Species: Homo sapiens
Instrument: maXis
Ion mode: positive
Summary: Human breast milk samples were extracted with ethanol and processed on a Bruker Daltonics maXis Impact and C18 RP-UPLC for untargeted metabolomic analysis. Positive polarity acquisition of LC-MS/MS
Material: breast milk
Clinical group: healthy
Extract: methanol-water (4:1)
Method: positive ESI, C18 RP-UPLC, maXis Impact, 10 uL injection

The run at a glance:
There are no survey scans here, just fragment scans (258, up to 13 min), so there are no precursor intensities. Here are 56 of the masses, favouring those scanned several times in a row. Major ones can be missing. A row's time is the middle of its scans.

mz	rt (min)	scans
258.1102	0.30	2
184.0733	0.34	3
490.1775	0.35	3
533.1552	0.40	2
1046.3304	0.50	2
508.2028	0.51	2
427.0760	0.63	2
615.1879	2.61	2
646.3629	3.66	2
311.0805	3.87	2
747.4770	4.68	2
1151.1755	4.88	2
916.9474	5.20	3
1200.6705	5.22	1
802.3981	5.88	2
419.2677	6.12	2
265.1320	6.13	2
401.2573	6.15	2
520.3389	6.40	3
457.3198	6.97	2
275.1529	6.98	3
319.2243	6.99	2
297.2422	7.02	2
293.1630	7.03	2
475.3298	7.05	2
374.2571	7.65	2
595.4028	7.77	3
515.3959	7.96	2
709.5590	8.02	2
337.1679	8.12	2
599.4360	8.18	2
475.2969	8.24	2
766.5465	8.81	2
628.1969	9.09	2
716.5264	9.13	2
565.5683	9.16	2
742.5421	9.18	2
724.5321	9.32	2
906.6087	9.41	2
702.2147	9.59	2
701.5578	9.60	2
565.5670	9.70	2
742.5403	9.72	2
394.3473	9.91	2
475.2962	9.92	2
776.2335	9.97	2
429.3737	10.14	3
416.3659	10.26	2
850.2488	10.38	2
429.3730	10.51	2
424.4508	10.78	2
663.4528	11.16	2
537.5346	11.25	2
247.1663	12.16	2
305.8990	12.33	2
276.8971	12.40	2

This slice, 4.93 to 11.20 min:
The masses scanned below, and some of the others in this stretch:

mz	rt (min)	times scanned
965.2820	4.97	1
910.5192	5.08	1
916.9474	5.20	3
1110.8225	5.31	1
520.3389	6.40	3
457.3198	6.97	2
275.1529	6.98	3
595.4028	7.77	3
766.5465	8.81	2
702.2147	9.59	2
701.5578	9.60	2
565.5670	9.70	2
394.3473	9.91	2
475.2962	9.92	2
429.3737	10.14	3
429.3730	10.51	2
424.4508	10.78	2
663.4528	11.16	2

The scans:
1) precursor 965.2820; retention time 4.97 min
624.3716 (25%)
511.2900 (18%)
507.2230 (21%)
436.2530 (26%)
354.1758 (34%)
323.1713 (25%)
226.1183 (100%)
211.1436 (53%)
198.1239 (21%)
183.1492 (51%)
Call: No confident formula. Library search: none.

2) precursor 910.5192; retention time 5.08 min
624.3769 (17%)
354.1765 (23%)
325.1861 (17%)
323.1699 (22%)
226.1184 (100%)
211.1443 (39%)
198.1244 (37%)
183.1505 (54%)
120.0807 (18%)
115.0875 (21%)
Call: Low-mass fragments fit 120.0807 C8H10N+. Possible markers: 120.0807 (phenylalanine immonium). No confident formula. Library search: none.

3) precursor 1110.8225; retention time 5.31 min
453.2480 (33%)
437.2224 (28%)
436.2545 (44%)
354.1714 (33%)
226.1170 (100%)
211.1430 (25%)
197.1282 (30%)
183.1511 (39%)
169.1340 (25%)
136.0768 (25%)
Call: Low-mass fragments fit 169.1340 C9H17N2O+. No confident formula. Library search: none.

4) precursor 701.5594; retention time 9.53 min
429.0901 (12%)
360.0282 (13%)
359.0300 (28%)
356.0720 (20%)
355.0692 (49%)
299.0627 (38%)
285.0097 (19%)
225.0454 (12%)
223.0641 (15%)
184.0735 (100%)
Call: Level 3: SM 34:2;O2 | C39H77N2O6P | [M+H]+.
Assigned peaks:
- 184.0735 = C5H15NO4P+

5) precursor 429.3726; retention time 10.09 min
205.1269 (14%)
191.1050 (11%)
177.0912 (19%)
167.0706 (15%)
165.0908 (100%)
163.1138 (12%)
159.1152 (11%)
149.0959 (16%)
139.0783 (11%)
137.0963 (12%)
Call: Composition C29H49O2+; not identified further. Estimated probability 0.98.
Assigned peaks:
- 177.0912 = C11H13O2+
- 165.0908 = C10H13O2+
- 149.0959 = C10H13O+
- 137.0963 = C9H13O+

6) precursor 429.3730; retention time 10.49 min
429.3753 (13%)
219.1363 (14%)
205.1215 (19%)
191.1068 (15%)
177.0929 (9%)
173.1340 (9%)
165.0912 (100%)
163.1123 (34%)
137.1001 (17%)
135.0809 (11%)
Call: Composition C29H49O2+; not identified further. Estimated probability 0.99.
Assigned peaks:
- 429.3753 = C29H49O2+ precursor
- 205.1215 = C13H17O2+
- 191.1068 = C12H15O2+
- 165.0912 = C10H13O2+
- 163.1123 = C11H15O+
- 135.0809 = C9H11O+

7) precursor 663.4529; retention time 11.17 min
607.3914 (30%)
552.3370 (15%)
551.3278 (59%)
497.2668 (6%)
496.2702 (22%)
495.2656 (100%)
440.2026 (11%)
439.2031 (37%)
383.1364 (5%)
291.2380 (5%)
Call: [M+H]+ of Tris(2,4-di-tert-butylphenyl)phosphate (C42H63O4P); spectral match. CC(C)(C)c1ccc(OP(=O)(Oc2ccc(C(C)(C)C)cc2C(C)(C)C)Oc2ccc(C(C)(C)C)cc2C(C)(C)C)c(C(C)(C)C)c1.
Assigned peaks:
- 607.3914 = C38H56O4P+
- 552.3370 = C34H49O4P+•
- 551.3278 = C34H48O4P+
- 495.2656 = C30H40O4P+
- 439.2031 = C26H32O4P+

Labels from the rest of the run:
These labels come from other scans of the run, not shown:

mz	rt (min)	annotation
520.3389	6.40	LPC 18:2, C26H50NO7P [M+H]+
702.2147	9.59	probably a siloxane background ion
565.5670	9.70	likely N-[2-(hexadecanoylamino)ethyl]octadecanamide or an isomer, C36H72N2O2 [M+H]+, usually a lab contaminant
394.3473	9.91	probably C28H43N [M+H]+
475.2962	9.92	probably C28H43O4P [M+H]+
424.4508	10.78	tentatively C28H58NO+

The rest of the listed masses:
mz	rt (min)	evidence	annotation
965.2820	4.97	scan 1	unlabelled
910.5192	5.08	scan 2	unlabelled
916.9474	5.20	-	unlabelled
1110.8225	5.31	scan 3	unlabelled
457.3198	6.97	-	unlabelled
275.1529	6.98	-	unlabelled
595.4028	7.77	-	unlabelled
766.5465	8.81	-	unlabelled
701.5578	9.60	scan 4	SM 34:2;O2, C39H77N2O6P [M+H]+
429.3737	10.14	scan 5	C29H49O2+
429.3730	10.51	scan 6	C29H49O2+
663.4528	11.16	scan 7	putatively Tris(2,4-di-tert-butylphenyl)phosphate, C42H63O4P [M+H]+, usually a lab contaminant